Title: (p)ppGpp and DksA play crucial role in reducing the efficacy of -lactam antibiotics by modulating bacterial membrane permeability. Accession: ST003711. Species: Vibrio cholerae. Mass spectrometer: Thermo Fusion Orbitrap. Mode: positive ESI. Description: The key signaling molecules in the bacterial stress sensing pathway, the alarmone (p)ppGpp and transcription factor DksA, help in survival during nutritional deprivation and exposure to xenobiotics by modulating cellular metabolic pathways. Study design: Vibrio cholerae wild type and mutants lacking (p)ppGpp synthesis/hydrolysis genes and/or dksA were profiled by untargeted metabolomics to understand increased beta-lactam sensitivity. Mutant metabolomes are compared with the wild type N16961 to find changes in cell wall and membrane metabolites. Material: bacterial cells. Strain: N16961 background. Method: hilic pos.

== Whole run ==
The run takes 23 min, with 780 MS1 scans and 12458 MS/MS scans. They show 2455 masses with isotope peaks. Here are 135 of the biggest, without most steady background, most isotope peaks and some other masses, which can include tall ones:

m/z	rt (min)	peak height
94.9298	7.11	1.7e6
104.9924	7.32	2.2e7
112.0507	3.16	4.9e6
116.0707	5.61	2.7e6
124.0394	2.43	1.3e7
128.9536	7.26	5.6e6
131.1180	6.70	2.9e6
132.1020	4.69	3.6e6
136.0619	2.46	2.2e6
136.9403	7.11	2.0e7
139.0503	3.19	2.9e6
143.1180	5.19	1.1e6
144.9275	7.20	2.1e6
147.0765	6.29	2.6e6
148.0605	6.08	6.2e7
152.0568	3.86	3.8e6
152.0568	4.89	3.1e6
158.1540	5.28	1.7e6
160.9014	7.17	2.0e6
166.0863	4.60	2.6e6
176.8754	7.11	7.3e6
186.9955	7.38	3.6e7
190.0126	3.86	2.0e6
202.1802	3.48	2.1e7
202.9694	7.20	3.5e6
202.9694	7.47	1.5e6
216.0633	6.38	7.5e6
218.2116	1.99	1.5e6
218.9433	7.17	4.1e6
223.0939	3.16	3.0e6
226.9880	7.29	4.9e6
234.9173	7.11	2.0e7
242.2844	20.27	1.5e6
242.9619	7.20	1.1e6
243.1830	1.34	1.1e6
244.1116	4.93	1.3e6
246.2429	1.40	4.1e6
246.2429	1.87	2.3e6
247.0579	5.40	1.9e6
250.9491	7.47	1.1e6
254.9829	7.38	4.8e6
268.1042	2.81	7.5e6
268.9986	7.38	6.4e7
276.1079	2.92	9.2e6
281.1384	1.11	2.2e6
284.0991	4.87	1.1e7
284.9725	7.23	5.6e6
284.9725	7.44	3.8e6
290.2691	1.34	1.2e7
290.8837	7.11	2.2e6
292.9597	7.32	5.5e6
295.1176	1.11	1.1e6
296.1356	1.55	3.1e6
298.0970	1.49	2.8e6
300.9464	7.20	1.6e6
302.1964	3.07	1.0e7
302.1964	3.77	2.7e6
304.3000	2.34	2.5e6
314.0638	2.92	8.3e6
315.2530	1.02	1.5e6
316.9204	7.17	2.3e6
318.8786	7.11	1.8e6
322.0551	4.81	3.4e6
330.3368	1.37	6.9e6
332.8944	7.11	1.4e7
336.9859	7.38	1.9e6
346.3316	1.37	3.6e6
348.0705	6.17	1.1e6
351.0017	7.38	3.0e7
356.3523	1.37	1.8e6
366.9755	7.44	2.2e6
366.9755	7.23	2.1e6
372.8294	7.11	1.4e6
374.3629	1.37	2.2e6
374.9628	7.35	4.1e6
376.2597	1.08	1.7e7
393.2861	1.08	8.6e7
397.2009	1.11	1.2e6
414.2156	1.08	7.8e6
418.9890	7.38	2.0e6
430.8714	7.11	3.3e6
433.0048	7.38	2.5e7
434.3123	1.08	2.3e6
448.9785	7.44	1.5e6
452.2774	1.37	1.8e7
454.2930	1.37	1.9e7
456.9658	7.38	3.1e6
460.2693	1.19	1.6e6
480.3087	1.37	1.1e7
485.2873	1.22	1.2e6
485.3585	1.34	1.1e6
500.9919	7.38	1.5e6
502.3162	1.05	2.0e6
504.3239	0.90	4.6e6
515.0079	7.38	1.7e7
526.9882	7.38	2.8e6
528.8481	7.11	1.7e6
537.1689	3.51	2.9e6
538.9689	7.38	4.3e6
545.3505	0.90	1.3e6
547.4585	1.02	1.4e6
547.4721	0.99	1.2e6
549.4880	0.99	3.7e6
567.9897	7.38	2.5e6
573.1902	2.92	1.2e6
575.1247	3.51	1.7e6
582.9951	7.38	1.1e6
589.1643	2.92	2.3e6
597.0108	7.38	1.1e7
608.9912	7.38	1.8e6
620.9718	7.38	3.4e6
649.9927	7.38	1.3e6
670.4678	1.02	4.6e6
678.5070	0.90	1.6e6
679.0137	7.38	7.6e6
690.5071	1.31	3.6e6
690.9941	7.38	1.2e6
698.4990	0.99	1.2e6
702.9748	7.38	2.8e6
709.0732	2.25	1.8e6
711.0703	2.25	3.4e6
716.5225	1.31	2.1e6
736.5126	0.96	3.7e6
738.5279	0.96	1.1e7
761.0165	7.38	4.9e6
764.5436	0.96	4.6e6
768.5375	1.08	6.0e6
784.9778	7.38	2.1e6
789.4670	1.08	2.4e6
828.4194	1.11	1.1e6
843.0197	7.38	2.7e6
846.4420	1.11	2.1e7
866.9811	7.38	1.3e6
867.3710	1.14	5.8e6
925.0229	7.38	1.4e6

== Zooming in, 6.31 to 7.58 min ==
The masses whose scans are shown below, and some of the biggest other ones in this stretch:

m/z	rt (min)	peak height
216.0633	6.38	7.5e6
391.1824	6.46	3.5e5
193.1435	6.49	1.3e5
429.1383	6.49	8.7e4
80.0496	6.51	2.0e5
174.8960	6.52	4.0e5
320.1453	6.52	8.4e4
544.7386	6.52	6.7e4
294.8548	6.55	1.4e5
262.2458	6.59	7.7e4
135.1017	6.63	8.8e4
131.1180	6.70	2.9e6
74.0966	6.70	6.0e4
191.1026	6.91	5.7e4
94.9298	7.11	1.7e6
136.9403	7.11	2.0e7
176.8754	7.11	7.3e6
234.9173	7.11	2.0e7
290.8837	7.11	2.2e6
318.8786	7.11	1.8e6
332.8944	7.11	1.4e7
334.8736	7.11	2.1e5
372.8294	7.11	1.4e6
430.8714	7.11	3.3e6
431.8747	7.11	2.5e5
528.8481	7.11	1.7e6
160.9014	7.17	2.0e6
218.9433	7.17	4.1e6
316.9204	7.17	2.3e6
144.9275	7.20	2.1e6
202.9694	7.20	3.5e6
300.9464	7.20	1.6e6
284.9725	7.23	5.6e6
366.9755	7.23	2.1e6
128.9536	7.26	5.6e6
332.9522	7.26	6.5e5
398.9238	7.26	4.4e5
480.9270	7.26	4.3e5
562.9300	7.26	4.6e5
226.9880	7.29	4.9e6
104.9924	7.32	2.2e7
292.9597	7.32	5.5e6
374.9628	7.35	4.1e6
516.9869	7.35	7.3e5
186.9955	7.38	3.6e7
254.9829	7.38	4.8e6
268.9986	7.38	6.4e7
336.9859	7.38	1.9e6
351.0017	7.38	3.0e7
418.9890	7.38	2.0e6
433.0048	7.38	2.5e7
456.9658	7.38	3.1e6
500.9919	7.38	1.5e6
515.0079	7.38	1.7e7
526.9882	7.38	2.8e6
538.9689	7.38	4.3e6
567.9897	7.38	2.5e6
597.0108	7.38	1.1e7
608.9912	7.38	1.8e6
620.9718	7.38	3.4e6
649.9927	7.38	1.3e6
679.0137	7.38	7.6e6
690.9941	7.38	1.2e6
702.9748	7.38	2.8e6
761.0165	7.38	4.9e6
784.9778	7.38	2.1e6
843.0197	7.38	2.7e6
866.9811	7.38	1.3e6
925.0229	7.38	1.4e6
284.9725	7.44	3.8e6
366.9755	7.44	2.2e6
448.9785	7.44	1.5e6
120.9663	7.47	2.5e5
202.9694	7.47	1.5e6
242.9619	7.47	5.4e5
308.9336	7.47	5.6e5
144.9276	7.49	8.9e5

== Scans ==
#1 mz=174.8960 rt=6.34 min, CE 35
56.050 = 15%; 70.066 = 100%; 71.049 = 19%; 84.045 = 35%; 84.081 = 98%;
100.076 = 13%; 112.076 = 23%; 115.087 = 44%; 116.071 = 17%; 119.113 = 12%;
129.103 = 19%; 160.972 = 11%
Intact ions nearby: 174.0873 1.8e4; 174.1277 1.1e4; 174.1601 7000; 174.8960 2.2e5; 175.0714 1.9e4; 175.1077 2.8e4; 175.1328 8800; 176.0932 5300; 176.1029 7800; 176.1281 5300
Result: No confident match or formula.

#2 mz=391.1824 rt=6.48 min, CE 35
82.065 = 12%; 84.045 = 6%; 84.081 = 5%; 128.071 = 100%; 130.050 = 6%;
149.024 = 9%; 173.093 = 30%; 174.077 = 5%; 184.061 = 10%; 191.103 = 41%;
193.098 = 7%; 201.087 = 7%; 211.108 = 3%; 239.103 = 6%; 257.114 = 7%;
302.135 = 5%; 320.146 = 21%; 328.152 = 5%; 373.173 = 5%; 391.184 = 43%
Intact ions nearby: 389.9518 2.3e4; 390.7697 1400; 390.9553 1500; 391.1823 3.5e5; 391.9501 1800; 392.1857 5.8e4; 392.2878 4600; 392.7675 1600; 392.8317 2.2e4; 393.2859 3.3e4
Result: [M+H]+ of C15H26N4O8; a weak lead is alanyl-gamma-glutamyl-meso-diaminopimelic acid, CC(N)C(=O)NC(CCC(=O)NC(CCCC(N)C(=O)O)C(=O)O)C(=O)O or something close to it. (p = 0.63). Class: Carboxylic acids and derivatives.
Annotated peaks: 82.065 = C5H8N+; 84.045 = C4H6NO+; 84.081 = C5H10N+; 128.071 = C6H10NO2+; 130.050 = C5H8NO3+; 149.024 = C8H5O3+; 173.093 = C7H13N2O3+; 174.077 = C7H12NO4+; 184.061 = C8H10NO4+; 191.103 = C7H15N2O4+; 193.098 = C10H13N2O2+ loss of C5H14N2O6; 201.087 = C8H13N2O4+ loss of C7H14N2O4; 239.103 = C11H15N2O4+ loss of C4H12N2O4; 257.114 = C11H17N2O5+ loss of C4H10N2O3; 320.146 = C12H22N3O7+ loss of C3H5NO; 328.152 = C14H22N3O6+ loss of CH5NO2; 373.173 = C15H25N4O7+ loss of H2O; 391.184 = precursor

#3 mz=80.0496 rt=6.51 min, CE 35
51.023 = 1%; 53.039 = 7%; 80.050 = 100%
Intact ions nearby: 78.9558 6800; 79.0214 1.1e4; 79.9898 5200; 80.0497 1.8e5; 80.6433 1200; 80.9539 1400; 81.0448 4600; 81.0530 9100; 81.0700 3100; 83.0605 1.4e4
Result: The ion is C5H6N+. (p = 0.99).
Annotated peaks: 51.023 = C4H3+ loss of CH3N; 53.039 = C4H5+ loss of HCN; 80.050 = precursor

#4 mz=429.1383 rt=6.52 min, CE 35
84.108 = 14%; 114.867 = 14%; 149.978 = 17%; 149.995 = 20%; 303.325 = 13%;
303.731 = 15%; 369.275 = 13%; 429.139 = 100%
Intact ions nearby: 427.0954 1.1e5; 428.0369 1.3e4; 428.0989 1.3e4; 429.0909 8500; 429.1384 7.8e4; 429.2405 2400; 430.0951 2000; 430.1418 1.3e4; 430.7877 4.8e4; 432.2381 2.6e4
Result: Comes out with scan 2, and together they fit one molecule, C15H26N4O8, as [M+H]+ there and [M+K]+ here. That would make the ion C15H26KN4O8+.

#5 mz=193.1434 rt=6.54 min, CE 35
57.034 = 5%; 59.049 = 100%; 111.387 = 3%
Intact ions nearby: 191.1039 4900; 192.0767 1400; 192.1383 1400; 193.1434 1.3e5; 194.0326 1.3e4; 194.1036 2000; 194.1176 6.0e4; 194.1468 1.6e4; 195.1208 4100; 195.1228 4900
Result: C9H21O4+; most likely C9H20O4 as [M+H]+. No structure assigned. (p = 0.71).
Annotated peaks: 57.034 = C3H5O+; 59.049 = C3H7O+ loss of C6H14O3

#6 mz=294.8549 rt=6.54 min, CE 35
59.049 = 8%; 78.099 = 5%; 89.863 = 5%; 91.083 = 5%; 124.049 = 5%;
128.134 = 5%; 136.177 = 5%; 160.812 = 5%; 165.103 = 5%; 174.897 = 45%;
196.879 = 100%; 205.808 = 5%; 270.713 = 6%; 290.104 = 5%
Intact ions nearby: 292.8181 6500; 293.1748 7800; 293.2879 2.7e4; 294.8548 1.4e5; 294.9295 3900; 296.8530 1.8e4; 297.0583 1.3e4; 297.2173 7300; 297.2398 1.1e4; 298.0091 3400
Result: Likely inorganic or metal-containing ion. This scan alone may not settle the call. (p = 0.78)

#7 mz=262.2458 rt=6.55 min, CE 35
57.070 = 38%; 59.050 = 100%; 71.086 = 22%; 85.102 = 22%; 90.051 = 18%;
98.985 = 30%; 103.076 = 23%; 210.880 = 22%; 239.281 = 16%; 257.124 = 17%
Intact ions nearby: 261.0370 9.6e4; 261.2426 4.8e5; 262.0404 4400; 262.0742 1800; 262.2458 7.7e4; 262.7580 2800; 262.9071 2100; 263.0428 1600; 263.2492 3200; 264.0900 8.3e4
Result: [M+H]+ of C15H32O3; a weak lead is 1-[2-(2-methoxyethoxy)ethoxy]decane, CCCCCCCCCCOCCOCCOC or something close to it. (p = 0.57) Class: Organooxygen compounds. What was isolated is the M+1 isotope of that ion.

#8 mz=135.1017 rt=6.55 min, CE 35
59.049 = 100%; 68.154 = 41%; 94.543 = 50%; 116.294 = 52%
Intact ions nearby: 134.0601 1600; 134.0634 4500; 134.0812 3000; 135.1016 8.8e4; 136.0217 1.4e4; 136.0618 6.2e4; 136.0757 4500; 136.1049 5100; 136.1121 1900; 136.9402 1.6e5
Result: The ion is C6H15O3+. This scan alone may not settle the call. Some main peaks are unassigned, so the spectrum may be mixed.

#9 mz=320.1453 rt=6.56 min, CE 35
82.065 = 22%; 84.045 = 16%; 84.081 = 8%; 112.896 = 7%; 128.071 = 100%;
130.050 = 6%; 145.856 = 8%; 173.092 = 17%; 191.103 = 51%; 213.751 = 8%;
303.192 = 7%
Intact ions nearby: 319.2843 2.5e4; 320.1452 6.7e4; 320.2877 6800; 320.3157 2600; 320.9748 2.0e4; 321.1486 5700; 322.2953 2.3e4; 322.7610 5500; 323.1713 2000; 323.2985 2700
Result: Tentatively gamma-glutamyl-meso-diaminopimelic acid, NC(CCCC(NC(=O)CCC(N)C(=O)O)C(=O)O)C(=O)O (C12H21N3O7, [M+H]+). (p = 0.67). Class: Carboxylic acids and derivatives.
Annotated peaks: 82.065 = C5H8N+; 84.045 = C4H6NO+; 84.081 = C5H10N+; 128.071 = C6H10NO2+ loss of C6H12N2O5; 130.050 = C5H8NO3+ loss of C7H14N2O4; 173.092 = C7H13N2O3+ loss of C5H9NO4; 191.103 = C7H15N2O4+ loss of C5H7NO3
Chance of each structure for C12H21N3O7 [M+H]+: gamma-glutamyl-meso-diaminopimelic acid, NC(CCCC(NC(=O)CCC(N)C(=O)O)C(=O)O)C(=O)O (0.67); NC(CCCC(N)C(=O)OC(=O)C(N)CCC(=O)O)C(=O)O (0.04); not listed (0.29)

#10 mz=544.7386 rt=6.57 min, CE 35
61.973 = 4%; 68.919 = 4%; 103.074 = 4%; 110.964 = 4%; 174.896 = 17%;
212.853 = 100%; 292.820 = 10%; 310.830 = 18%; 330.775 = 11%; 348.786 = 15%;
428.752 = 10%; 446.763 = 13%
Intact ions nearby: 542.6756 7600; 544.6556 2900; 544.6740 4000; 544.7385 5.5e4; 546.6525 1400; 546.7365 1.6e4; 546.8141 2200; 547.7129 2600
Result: Likely inorganic or metal-containing ion. (p = 0.80)

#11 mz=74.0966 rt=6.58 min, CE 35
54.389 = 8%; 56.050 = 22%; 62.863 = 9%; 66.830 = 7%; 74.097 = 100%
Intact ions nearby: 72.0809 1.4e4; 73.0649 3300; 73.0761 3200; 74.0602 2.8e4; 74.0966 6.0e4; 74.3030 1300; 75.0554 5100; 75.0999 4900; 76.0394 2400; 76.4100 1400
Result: The ion is C4H12N+. This scan alone may not settle the call.

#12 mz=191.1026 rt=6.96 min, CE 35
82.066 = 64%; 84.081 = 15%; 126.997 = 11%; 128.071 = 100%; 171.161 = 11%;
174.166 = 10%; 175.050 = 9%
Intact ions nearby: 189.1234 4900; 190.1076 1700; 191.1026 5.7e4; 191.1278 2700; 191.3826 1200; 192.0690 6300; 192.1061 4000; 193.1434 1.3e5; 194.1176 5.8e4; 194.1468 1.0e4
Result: Tentatively 2,6-diaminopimelic acid, NC(CCCC(N)C(=O)O)C(=O)O (C7H14N2O4, [M+H]+). (p = 0.57). Class: Carboxylic acids and derivatives.
Annotated peaks: 82.066 = C5H8N+ loss of C2H7NO4; 84.081 = C5H10N+ loss of C2H5NO4; 128.071 = C6H10NO2+ loss of CH5NO2
Chance of each structure for C7H14N2O4 [M+H]+: 2,6-diaminopimelic acid, NC(CCCC(N)C(=O)O)C(=O)O (0.57); not listed (0.43)

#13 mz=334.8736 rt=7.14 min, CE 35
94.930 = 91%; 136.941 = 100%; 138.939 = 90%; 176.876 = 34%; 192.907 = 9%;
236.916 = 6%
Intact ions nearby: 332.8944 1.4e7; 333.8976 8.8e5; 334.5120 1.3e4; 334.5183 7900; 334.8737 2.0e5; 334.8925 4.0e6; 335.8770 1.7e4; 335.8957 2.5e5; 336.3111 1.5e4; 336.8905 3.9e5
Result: Likely inorganic or metal-containing ion. (p = 0.80) The spectrum may be mixed.

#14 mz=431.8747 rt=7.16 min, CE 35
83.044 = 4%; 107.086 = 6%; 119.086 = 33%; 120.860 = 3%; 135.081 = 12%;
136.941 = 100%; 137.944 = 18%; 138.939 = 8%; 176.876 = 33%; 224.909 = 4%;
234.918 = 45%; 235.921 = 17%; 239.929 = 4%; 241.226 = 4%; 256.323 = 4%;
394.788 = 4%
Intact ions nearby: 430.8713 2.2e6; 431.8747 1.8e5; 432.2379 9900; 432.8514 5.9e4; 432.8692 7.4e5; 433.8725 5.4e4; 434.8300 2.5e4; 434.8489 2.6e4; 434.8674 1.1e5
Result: Likely inorganic or metal-containing ion. (p = 0.80)

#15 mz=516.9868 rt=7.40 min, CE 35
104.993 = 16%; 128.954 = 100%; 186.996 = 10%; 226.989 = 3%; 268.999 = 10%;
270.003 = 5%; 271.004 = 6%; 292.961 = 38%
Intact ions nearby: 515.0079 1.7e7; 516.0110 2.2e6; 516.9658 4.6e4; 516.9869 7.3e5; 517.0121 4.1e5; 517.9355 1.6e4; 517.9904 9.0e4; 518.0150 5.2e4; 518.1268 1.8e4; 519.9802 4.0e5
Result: Likely inorganic or metal-containing ion. (p = 0.80)

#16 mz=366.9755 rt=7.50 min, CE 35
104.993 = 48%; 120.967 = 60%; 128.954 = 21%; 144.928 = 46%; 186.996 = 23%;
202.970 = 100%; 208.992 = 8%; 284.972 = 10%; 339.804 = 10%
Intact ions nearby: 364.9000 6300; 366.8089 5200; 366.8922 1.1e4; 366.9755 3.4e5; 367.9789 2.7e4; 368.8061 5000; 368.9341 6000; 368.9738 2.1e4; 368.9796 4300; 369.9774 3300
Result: Likely salt cluster ion: C6H12O10PNa4+. (p = 0.93)

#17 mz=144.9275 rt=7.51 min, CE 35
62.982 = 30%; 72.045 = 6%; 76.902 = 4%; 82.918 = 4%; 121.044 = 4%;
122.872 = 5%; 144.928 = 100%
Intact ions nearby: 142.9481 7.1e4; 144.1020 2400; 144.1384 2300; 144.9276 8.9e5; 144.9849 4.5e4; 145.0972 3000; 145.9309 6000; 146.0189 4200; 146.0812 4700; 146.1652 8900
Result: Likely inorganic or metal-containing ion. (p = 0.65)

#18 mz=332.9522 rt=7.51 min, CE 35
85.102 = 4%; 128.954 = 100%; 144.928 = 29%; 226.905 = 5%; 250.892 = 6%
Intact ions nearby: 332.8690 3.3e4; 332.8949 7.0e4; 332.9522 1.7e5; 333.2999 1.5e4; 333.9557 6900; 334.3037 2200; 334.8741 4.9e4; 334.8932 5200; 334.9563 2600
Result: Likely inorganic or metal-containing ion. (p = 0.80)

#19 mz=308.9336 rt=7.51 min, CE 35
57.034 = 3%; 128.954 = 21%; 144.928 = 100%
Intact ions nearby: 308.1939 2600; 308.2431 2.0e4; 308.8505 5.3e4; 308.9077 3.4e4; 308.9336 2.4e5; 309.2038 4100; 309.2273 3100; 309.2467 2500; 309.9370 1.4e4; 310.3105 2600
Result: Likely inorganic or metal-containing ion. (p = 0.80)

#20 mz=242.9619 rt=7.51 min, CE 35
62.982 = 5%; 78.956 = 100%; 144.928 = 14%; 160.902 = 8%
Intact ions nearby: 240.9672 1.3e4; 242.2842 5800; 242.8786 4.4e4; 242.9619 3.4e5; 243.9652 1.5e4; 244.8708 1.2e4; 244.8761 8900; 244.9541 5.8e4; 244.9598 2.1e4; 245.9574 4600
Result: Likely inorganic or metal-containing ion. (p = 0.80)

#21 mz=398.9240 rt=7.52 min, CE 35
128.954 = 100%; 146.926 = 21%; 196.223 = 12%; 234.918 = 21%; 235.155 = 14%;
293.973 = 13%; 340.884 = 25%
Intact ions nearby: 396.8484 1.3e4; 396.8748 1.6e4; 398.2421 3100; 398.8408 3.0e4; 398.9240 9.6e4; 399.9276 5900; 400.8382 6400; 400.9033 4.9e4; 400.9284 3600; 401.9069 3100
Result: Likely inorganic or metal-containing ion. (p = 0.80)

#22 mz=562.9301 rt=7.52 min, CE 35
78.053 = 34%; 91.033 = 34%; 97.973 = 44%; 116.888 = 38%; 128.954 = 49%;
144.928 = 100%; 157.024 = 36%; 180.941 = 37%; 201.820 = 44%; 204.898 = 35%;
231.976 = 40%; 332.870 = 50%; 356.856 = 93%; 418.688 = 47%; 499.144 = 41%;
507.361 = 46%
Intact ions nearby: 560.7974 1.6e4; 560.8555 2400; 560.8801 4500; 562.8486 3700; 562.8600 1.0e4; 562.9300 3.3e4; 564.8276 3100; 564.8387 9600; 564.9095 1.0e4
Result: Likely inorganic or metal-containing ion. (p = 0.65)

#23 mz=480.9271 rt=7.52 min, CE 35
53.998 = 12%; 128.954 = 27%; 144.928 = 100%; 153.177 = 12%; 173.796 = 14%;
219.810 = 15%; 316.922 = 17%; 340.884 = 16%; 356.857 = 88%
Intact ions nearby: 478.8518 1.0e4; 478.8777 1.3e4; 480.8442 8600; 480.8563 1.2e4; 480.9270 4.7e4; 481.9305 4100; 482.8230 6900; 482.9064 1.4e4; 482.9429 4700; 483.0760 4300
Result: Likely inorganic or metal-containing ion. (p = 0.80)

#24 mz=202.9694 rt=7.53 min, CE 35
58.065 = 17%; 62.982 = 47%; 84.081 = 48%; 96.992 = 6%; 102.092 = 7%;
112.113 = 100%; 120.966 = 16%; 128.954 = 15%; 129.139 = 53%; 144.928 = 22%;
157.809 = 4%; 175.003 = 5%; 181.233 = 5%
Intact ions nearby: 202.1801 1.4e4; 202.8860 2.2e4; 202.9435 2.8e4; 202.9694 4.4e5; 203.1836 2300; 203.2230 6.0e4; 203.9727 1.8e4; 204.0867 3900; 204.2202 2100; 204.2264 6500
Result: Likely salt cluster ion: C4H6O4Na2K+. This scan alone may not settle the call. (p = 0.93)

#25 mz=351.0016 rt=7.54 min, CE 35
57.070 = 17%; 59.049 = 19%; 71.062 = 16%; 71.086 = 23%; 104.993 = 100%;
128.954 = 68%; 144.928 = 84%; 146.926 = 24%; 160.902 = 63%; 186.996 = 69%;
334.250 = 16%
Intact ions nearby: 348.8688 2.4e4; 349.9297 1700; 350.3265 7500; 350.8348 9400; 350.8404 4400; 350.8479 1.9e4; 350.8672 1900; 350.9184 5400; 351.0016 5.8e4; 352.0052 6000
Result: Likely salt cluster ion: C8H12O8Na5+. (p = 0.80)

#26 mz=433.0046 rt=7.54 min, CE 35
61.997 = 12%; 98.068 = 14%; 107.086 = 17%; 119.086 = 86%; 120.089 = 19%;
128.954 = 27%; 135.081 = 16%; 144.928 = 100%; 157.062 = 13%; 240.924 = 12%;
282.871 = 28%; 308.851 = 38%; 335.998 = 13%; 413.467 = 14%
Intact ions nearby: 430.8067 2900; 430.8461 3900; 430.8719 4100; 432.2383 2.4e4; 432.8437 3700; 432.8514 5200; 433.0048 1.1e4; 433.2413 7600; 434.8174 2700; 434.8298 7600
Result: Likely salt cluster ion: C10H15O10Na6+. This scan alone may not settle the call. (p = 0.85) The spectrum may be mixed.

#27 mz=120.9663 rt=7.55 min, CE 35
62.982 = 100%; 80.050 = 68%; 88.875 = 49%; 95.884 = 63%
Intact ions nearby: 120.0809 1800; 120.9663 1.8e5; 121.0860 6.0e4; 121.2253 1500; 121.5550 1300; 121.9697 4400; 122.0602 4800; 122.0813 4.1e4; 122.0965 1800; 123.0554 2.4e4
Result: Likely inorganic or metal-containing ion. (p = 0.65)

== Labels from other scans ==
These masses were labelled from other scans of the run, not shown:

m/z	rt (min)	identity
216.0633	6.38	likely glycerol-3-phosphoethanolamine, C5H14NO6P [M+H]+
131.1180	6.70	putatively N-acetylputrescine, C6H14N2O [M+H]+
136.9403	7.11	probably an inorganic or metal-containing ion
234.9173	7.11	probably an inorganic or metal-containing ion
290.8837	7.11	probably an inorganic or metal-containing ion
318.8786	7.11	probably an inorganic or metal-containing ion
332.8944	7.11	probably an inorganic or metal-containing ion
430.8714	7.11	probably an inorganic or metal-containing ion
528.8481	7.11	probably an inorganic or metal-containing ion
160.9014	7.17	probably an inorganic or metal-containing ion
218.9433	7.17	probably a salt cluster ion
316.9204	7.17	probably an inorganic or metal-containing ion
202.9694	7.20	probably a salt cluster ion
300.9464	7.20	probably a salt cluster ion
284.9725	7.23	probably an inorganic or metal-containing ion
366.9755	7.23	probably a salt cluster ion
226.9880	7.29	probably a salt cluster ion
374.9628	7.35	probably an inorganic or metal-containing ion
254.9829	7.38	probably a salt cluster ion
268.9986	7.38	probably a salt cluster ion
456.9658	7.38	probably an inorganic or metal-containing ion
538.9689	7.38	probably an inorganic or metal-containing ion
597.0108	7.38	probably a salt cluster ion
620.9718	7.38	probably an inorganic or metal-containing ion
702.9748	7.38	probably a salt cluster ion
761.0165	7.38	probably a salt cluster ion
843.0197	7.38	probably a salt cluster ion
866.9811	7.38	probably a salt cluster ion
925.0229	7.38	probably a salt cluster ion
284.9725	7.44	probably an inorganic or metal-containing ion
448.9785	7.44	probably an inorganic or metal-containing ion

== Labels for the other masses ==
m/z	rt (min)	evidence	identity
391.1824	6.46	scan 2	tentatively alanyl-gamma-glutamyl-meso-diaminopimelic acid or an isomer, C15H26N4O8 [M+H]+
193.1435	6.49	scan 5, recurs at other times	probably C9H20O4 [M+H]+ (perhaps background, or a peak's tail)
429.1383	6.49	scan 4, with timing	probably [M+K]+ of the molecule that gives 391.1824 (C15H26N4O8)
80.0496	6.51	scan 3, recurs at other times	C5H6N+ (perhaps background, or a peak's tail)
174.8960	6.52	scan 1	unassigned
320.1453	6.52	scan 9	tentatively gamma-glutamyl-meso-diaminopimelic acid, C12H21N3O7 [M+H]+
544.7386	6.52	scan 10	probably an inorganic or metal-containing ion
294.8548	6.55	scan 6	probably an inorganic or metal-containing ion
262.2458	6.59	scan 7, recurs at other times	perhaps an isotope peak of C15H33O3+ (perhaps background, or a peak's tail)
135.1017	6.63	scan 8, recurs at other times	probably C6H15O3+ (the spectrum may be mixed) (perhaps background, or a peak's tail)
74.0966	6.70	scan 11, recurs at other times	probably C4H12N+ (perhaps background, or a peak's tail)
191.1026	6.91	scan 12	tentatively 2,6-diaminopimelic acid, C7H14N2O4 [M+H]+
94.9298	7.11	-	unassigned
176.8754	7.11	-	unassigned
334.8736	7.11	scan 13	probably an inorganic or metal-containing ion
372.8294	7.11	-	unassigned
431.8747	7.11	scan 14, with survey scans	probably an isotope peak of 430.8714
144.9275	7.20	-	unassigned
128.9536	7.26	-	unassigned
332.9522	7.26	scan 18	probably an inorganic or metal-containing ion
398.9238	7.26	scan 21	probably an inorganic or metal-containing ion
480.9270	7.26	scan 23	probably an inorganic or metal-containing ion
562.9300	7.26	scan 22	probably an inorganic or metal-containing ion
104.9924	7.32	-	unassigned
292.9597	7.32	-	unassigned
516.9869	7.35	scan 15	probably an inorganic or metal-containing ion
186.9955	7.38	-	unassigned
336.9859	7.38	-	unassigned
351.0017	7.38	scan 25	probably a salt cluster ion
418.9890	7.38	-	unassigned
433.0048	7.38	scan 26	probably a salt cluster ion
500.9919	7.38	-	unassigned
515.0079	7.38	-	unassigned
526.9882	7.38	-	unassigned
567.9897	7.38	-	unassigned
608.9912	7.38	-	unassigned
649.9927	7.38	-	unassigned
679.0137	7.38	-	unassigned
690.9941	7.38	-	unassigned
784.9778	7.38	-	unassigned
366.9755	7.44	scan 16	probably a salt cluster ion
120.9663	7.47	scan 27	probably an inorganic or metal-containing ion
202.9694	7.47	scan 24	probably a salt cluster ion
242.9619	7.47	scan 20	probably an inorganic or metal-containing ion
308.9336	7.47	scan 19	probably an inorganic or metal-containing ion
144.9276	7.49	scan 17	probably an inorganic or metal-containing ion

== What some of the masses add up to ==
- At 6.46 min, 2 masses probably come from one molecule, tentatively alanyl-gamma-glutamyl-meso-diaminopimelic acid or an isomer (C15H26N4O8): 391.1824 [M+H]+ and 429.1383 [M+K]+.